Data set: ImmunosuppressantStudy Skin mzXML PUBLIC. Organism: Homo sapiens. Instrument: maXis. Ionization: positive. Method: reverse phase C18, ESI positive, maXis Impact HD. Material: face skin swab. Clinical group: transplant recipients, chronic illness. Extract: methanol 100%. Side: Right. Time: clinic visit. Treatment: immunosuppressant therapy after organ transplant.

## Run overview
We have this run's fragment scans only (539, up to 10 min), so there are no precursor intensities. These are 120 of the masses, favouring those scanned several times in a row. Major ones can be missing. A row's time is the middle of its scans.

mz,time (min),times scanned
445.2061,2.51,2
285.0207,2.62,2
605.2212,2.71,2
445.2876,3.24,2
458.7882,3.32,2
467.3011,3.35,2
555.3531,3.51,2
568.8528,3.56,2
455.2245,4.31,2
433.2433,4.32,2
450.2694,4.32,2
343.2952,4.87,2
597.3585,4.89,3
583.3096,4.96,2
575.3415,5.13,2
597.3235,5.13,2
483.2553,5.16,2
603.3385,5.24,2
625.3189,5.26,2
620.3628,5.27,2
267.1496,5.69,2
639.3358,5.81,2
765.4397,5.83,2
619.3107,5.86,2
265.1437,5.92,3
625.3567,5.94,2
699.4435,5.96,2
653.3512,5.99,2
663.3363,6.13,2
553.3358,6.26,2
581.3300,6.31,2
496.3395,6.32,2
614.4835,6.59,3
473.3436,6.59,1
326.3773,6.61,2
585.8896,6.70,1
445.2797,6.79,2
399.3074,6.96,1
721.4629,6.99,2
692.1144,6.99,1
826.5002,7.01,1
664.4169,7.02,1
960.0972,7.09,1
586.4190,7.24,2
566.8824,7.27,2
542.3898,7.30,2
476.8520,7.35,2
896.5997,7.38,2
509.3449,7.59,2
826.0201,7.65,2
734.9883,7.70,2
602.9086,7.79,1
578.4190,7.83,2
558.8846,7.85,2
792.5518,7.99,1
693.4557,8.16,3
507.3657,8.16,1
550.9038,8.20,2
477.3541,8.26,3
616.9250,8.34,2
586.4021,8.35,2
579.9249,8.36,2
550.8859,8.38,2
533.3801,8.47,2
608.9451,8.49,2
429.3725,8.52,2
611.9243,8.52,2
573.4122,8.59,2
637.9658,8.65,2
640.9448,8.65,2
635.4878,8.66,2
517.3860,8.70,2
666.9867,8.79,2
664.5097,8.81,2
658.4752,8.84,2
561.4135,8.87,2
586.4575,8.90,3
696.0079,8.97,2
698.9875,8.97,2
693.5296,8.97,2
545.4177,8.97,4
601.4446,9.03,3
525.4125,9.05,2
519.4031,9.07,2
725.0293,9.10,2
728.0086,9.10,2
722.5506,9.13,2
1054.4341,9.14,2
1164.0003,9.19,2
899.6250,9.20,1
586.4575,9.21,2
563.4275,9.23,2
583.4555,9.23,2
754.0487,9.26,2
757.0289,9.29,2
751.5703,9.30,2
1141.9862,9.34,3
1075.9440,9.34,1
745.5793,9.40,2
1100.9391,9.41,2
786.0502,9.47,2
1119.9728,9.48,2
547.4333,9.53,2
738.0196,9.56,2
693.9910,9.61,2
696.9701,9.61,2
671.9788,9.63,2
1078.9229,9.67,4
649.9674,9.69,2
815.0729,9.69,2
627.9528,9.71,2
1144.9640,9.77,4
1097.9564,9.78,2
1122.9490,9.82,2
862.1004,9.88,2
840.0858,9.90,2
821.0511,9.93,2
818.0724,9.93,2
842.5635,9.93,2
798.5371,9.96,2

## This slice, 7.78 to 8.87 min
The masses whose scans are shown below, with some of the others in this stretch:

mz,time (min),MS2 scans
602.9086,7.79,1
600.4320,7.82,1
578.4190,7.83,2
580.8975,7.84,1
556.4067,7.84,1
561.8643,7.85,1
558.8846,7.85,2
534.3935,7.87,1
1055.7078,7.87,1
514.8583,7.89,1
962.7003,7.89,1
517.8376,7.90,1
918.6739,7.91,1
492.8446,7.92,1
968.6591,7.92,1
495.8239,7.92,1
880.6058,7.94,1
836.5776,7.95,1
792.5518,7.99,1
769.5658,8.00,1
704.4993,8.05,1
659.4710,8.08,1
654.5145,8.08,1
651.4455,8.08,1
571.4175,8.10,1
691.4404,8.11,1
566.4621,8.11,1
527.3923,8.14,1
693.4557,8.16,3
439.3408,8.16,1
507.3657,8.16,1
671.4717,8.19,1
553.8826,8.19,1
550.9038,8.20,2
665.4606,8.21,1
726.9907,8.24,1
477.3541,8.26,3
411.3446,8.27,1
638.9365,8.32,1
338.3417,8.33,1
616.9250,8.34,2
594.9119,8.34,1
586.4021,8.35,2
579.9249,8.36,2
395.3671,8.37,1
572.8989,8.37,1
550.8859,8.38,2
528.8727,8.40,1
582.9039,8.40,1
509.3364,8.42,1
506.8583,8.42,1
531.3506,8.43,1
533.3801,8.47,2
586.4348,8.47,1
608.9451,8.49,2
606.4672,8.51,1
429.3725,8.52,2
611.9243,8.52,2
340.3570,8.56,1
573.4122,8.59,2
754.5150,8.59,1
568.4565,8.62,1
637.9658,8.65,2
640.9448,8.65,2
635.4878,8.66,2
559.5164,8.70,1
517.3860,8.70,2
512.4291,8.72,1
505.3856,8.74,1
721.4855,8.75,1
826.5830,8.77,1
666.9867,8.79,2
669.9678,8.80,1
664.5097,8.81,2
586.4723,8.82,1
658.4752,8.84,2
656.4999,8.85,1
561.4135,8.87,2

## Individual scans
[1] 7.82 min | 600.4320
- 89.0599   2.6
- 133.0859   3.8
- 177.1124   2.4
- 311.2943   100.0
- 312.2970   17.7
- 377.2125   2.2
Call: Ion formula probably C29H62NO11+. This spectrum alone may not be enough to confirm it.
Possible structures for C29H58O11 [M+NH4]+ (probability): CCCCCCCCCCOCCOCCOCCOCCOCCOCCOCCOCCOCCC(=O)O, p=0.15 | CCCCCCCCCCOCCOCCOCCOCCOCCOCCOCCOCCOCC(=O)OC, p=0.03 | none of these, p=0.82
Peak formulas, by exact mass: 311.2943 C20H39O2+

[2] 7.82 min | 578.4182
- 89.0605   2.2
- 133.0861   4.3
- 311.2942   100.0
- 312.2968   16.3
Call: Tentative formulas, best first: C37H56NO4+, score 0.11.

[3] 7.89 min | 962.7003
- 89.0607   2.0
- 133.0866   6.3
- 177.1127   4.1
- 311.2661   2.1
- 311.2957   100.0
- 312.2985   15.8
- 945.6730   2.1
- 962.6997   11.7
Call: Ion C48H100NO17+, likely [M+NH4]+ of C48H96O17; structure open.
Possible structures for C48H96O17 [M+NH4]+ (probability): CCCCCCCCCCCCCCCCCC(=O)OCCOCCOCCOCCOCCOCCOCCOCCOCCOCCOCCOCCOCCOCCOCCO (in silico), p=0.16 | none of these, p=0.84
Peak formulas, by exact mass: 311.2957 C20H39O2+ | 962.6997 precursor

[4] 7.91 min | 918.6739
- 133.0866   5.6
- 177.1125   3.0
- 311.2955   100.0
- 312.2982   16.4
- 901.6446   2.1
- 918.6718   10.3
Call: Tentatively CCCCCCCCCCCCCCCCCC(=O)OCCOCCOCCOCCOCCOCCOCCOCCOCCOCCOCCOCCOCCOCCO or a related isomer (C46H92O16, [M+NH4]+). Likely class: Fatty Acyls.
Peak formulas, by exact mass: 311.2955 C20H39O2+ | 918.6718 precursor

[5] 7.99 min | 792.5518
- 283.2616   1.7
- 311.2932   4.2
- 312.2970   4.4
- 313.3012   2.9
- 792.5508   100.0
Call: Ion formula probably C45H79NO8P+. A better scan would help confirm this.
Peak formulas, by exact mass: 283.2616 C18H35O2+ | 311.2932 C20H39O2+ | 792.5508 precursor

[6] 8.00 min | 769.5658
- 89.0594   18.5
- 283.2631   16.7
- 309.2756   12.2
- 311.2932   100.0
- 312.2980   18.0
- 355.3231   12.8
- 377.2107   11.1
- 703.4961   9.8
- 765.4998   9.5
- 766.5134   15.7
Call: Ion formula probably C40H81O13+.
Peak formulas, by exact mass: 89.0594 C4H9O2+ | 283.2631 C18H35O2+ | 311.2932 C20H39O2+ | 355.3231 C22H43O3+ | 377.2107 C25H29O3+ | 703.4961 C38H71O11+

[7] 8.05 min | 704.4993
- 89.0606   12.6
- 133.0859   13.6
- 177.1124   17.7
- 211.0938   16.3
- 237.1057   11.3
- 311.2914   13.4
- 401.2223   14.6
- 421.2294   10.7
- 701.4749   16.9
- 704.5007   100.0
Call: Ion formula probably C36H72NaO11+. What was isolated is the M+1 isotope of that ion.

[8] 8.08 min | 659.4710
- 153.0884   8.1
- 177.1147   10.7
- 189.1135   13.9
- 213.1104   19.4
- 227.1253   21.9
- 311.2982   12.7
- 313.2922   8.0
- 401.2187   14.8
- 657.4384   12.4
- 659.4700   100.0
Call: Ion formula probably C34H68NaO10+. This ion alone may not settle the call.

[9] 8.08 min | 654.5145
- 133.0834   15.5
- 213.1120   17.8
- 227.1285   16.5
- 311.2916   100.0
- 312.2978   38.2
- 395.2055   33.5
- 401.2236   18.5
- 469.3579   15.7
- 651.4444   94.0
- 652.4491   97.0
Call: Ion formula probably C34H72NO10+. Much of the strong signal is not assigned to this ion.

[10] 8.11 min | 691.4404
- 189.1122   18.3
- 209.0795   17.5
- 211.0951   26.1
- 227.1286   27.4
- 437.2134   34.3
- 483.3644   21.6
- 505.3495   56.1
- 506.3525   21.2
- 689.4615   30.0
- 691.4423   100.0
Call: Ion formula probably C37H64NaO10+.
Peak formulas, by exact mass: 189.1122 C9H17O4+ | 209.0795 C9H14NaO4+ | 211.0951 C9H16NaO4+ | 227.1286 C12H19O4+ | 437.2134 C21H34NaO8+ | 483.3644 C26H52NaO6+ | 691.4423 precursor

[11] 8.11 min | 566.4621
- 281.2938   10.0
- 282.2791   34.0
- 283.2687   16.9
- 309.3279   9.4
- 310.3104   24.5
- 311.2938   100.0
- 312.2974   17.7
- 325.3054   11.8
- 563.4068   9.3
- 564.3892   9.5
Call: Ion formula probably C30H64NO8+.
Peak formulas, by exact mass: 282.2791 C18H36NO+ | 310.3104 C20H40NO+ | 311.2938 C20H39O2+

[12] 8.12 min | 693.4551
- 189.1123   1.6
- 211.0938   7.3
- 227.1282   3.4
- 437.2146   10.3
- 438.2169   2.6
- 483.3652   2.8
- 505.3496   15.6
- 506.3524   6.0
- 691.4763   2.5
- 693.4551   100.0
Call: Ion formula probably C37H66NaO10+.
Peak formulas, by exact mass: 189.1123 C9H17O4+ | 211.0938 C9H16NaO4+ | 227.1282 C12H19O4+ | 437.2146 C21H34NaO8+ | 693.4551 precursor

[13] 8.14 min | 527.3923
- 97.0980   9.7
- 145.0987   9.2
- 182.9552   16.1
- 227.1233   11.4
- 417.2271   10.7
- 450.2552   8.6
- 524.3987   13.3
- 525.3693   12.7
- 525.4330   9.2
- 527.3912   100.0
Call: Ion formula probably C28H56NaO7+. This ion alone may not settle the call.

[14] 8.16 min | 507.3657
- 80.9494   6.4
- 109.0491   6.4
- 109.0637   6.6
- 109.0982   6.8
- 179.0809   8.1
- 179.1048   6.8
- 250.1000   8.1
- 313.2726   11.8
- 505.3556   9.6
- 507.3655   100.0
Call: Ion formula probably C28H52NaO6+. This spectrum alone may not be enough to confirm it.

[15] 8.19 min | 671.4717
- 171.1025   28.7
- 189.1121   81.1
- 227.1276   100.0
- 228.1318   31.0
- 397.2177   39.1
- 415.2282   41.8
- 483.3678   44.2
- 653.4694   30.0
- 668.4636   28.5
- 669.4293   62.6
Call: Composition C37H67O10+; not identified further. A better scan would help confirm this.

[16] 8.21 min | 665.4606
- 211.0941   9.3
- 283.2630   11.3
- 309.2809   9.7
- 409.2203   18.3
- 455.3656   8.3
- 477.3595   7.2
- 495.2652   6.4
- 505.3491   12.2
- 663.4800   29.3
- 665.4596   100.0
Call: Composition C36H66NaO9+; not identified further. A better scan would help confirm this.
Peak formulas, by exact mass: 211.0941 C9H16NaO4+ | 283.2630 C18H35O2+ | 309.2809 C20H37O2+ | 409.2203 C20H34NaO7+ | 477.3595 C29H49O5+ | 505.3491 C28H50NaO6+ | 665.4596 precursor

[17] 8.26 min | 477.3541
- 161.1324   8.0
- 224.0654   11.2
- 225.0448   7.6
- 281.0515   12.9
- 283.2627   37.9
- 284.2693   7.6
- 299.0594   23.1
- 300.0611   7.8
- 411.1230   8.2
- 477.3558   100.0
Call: Low-mass fragments fit 161.1324 C12H17+.

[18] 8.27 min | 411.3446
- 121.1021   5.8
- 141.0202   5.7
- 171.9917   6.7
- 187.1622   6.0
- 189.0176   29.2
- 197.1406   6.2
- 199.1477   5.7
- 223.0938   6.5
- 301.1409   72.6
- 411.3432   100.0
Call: Low-mass fragments fit 121.1021 C9H13+.

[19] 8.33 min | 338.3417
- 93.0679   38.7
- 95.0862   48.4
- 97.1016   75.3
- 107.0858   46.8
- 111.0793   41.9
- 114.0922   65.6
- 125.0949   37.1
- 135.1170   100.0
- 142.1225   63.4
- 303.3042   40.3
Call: Probably FA 22:1 amide, C22H43NO, as [M+H]+.

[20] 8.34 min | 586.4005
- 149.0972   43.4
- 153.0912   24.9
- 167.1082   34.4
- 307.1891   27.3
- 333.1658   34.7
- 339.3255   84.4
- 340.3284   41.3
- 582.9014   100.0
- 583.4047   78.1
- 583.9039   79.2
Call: Low-mass fragments fit 149.0972 C10H13O+.

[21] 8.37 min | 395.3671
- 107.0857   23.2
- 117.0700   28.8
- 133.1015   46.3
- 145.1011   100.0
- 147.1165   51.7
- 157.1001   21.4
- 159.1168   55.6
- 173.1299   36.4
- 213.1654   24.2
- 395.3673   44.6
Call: Ion formula probably C29H47+. Likely class: Steroids and steroid derivatives.
Possible structures (probability): Ikshusterol, CCC(CCC(C)C1CCC2C3C(O)C=C4CC(O)CCC4(C)C3CCC12C)C(C)C as [M+H-2H2O]+, p=0.19 | Stigmast-4-ene-3,6-diol, CCC(CCC(C)C1CCC2C3CC(O)C4=CC(O)CCC4(C)C3CCC12C)C(C)C as [M+H-2H2O]+, p=0.04 | CCC(CCC(C)C1CCC2C3C=CC4=CC=CCC4(C)C3CCC12C)C(C)C as [M+H]+, p=0.04 | none of these, p=0.73
Peak formulas, by exact mass: 107.0857 C8H11+ | 117.0700 C9H9+ | 145.1011 C11H13+ | 147.1165 C11H15+ | 159.1168 C12H15+ | 395.3673 precursor

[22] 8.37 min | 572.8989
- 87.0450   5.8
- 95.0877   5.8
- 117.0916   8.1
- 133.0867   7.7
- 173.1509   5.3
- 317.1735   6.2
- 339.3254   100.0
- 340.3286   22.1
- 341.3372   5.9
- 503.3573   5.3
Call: Low-mass fragments fit 117.0916 C6H13O2+, 87.0450 C4H7O2+.

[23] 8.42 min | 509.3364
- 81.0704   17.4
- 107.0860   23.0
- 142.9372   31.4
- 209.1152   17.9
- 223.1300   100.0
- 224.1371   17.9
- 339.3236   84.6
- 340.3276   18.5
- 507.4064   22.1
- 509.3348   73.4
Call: Low-mass fragments fit 107.0860 C8H11+, 81.0704 C6H9+.

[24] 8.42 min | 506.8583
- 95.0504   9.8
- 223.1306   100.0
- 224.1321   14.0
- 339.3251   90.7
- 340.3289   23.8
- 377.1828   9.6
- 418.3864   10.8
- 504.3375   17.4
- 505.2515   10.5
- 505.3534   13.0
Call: No annotation.

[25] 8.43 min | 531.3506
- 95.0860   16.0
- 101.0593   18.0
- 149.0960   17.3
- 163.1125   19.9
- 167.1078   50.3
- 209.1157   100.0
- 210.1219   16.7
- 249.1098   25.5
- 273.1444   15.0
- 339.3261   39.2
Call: Low-mass fragments fit 167.1078 C10H15O2+, 163.1125 C11H15O+, 95.0860 C7H11+.

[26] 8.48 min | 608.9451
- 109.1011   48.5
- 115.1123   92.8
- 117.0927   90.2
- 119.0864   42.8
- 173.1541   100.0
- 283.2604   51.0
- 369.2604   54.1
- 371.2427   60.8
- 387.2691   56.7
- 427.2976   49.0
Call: Low-mass fragments fit 173.1541 C10H21O2+, 119.0864 C9H11+, 115.1123 C7H15O+, 109.1011 C8H13+.

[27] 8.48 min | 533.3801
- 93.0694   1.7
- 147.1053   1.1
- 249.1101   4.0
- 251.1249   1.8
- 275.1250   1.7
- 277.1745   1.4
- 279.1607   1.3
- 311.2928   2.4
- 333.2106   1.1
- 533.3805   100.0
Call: Ion formula probably C30H54NaO6+. This ion alone may not settle the call.

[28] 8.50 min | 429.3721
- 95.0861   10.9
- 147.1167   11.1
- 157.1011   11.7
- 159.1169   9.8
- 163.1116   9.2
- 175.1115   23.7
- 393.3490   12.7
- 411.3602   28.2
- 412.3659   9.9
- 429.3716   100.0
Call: Tentatively CCC(CCC(C)C1CCC2C3C(=O)C=C4CC(O)CCC4(C)C3CCC12C)C(C)C or a related isomer (C29H48O2, [M+H]+). Likely class: Steroids and steroid derivatives.
Possible structures for C29H48O2 [M+H]+ (probability): CCC(CCC(C)C1CCC2C3C(=O)C=C4CC(O)CCC4(C)C3CCC12C)C(C)C, p=0.24 | 6alpha-hydroxystigmast-4-en-3-one, CCC(CCC(C)C1CCC2C3CC(O)C4=CC(=O)CCC4(C)C3CCC12C)C(C)C, p=0.10 | CCC(CCC(C)C1CCC2C3C(C=O)=C4CC(O)CCC4(C)C3CCC12C)C(C)C, p=0.05 | none of these, p=0.61
Peak formulas, by exact mass: 95.0861 C7H11+ | 147.1167 C11H15+ | 157.1011 C12H13+ | 159.1169 C12H15+ | 163.1116 C11H15O+ | 175.1115 C12H15O+ | 411.3602 C29H47O+ (H2O lost) | 429.3716 precursor

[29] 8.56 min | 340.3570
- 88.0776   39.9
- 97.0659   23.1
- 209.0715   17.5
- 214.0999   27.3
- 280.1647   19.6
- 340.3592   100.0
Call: Ion formula probably C22H46NO+. A better scan would help confirm this.

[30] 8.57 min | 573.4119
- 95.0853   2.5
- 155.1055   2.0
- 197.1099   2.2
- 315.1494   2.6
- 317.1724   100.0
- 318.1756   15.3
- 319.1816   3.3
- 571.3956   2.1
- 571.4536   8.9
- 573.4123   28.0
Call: Ion C33H58NaO6+, likely [M+Na]+ of C33H58O6; structure open.
Peak formulas, by exact mass: 317.1724 C17H26NaO4+ | 573.4123 precursor

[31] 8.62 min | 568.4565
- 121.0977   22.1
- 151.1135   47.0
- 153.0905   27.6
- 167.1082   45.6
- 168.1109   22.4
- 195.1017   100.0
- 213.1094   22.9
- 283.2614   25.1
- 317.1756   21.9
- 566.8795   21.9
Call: Elutes with scan 30, and the two masses fit one molecule, C33H58O6, as [M+Na]+ there and [M+NH4]+ here. So this ion is probably C33H62NO6+.

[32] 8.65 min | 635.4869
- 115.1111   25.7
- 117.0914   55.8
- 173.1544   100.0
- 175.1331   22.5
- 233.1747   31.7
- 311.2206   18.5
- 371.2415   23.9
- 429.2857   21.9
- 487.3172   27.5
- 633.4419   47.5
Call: Ion formula probably C38H67O7+. A better scan would help confirm this.
Peak formulas, by exact mass: 115.1111 C7H15O+ | 117.0914 C6H13O2+ | 173.1544 C10H21O2+ | 175.1331 C9H19O3+ | 233.1747 C12H25O4+ | 311.2206 C18H31O4+ | 371.2415 C20H35O6+ | 429.2857 C23H41O7+

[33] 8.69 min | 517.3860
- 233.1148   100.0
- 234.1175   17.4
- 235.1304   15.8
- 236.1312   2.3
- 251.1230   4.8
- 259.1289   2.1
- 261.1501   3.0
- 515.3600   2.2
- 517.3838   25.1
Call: Ion C30H54NaO5+, likely [M+Na]+ of C30H54O5; structure open.
Peak formulas, by exact mass: 233.1148 C12H18NaO3+ | 235.1304 C12H20NaO3+ | 517.3838 precursor

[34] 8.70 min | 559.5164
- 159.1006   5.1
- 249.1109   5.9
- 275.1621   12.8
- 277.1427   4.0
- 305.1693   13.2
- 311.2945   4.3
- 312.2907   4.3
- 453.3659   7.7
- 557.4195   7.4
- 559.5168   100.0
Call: Composition C34H68N2NaO2+; not identified further. This ion alone may not settle the call.

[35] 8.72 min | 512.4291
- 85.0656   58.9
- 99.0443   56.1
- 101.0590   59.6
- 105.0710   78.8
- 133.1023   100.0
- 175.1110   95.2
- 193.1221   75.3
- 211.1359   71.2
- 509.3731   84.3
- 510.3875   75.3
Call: Appears at about the same time as scan 33, and the two masses fit one molecule, C30H54O5, as [M+Na]+ there and [M+NH4]+ here. That would make the ion C30H58NO5+.

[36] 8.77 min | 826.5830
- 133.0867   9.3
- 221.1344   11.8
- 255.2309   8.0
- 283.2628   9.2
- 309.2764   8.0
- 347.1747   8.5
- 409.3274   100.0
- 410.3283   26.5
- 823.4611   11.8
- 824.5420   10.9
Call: No annotation.

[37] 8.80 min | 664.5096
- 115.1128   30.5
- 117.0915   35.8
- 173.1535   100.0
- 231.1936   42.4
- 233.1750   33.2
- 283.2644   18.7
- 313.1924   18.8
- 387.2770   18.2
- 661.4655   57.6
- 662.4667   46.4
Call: Low-mass fragments fit 117.0915 C6H13O2+, 115.1128 C7H15O+.

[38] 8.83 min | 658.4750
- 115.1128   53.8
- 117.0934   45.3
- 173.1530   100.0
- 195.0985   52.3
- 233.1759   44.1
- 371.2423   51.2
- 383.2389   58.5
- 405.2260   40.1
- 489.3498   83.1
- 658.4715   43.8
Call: Low-mass fragments fit 115.1128 C7H15O+.

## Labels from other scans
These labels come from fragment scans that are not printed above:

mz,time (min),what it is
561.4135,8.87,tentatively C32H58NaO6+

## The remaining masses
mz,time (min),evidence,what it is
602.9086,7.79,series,"likely an ethoxylated polymer, in a series 44.026 Da apart in neutral mass"
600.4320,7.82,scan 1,tentatively C29H62NO11+
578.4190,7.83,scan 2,unassigned
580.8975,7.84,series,"likely an ethoxylated polymer, in a series 44.026 Da apart in neutral mass"
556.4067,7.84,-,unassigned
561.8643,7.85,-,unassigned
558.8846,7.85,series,"likely an ethoxylated polymer, in a series 44.026 Da apart in neutral mass"
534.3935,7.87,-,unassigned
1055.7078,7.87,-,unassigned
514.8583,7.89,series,"likely an ethoxylated polymer, in a series 44.026 Da apart in neutral mass"
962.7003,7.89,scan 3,probably C48H96O17 [M+NH4]+
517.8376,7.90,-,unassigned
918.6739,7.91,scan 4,"tentatively CCCCCCCCCCCCCCCCCC(=O)OCCOCCOCCOCCOCCOCCOCCOCCOCCOCCOCCOCCOCCOCCO or an isomer, C46H92O16 [M+NH4]+, usually a lab contaminant"
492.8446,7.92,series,"likely an ethoxylated polymer, in a series 44.026 Da apart in neutral mass"
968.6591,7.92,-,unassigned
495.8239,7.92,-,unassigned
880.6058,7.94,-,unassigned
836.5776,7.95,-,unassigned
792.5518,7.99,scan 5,tentatively C45H79NO8P+
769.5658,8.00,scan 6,tentatively C40H81O13+
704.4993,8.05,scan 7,perhaps an isotope peak of C36H72NaO11+
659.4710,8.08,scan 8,tentatively C34H68NaO10+
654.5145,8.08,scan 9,tentatively C34H72NO10+ (the spectrum may be mixed)
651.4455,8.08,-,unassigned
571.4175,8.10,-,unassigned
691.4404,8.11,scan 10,tentatively C37H64NaO10+
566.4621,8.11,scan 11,tentatively C30H64NO8+
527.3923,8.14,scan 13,tentatively C28H56NaO7+
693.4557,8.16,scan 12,tentatively C37H66NaO10+
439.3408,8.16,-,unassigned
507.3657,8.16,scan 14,tentatively C28H52NaO6+
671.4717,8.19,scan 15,probably C37H67O10+
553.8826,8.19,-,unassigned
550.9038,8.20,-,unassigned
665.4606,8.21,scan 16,probably C36H66NaO9+
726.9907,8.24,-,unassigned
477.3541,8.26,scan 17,unassigned
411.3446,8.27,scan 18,unassigned
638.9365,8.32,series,"likely an ethoxylated polymer, in a series 44.026 Da apart in neutral mass"
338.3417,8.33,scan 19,"likely FA 22:1 amide, C22H43NO [M+H]+, usually a lab contaminant"
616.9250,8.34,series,"likely an ethoxylated polymer, in a series 44.026 Da apart in neutral mass"
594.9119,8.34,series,"likely an ethoxylated polymer, in a series 44.026 Da apart in neutral mass"
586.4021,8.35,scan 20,unassigned
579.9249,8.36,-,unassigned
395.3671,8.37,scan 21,tentatively C29H47+
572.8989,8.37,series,"likely an ethoxylated polymer, in a series 44.026 Da apart in neutral mass"
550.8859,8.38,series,"likely an ethoxylated polymer, in a series 44.026 Da apart in neutral mass"
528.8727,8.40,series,"likely an ethoxylated polymer, in a series 44.026 Da apart in neutral mass"
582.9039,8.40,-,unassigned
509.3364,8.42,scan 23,unassigned
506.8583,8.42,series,"likely an ethoxylated polymer, in a series 44.026 Da apart in neutral mass"
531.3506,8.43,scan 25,unassigned
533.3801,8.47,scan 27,tentatively C30H54NaO6+
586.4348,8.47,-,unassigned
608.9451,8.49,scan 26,unassigned
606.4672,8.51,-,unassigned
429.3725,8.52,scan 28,"tentatively CCC(CCC(C)C1CCC2C3C(=O)C=C4CC(O)CCC4(C)C3CCC12C)C(C)C or an isomer, C29H48O2 [M+H]+"
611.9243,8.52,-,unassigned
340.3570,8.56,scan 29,tentatively C22H46NO+
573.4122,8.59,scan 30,probably C33H58O6 [M+Na]+
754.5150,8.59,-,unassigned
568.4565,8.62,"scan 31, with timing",probably [M+NH4]+ of the molecule that gives 573.4122 (C33H58O6)
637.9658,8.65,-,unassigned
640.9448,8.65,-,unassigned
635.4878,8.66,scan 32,tentatively C38H67O7+
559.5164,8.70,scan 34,probably C34H68N2NaO2+
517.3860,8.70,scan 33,probably C30H54O5 [M+Na]+
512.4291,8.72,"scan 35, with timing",probably [M+NH4]+ of the molecule that gives 517.3860 (C30H54O5)
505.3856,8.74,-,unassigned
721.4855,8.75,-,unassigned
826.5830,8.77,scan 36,unassigned
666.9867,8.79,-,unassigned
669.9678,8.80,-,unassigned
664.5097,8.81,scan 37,unassigned
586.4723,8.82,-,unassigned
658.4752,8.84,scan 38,unassigned
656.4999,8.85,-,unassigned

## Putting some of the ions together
- At 8.59 min, 2 masses probably come from one molecule, C33H58O6: 573.4122 [M+Na]+ and 568.4565 [M+NH4]+.
- At 8.70 min, 2 masses probably come from one molecule, C30H54O5: 517.3860 [M+Na]+ and 512.4291 [M+NH4]+.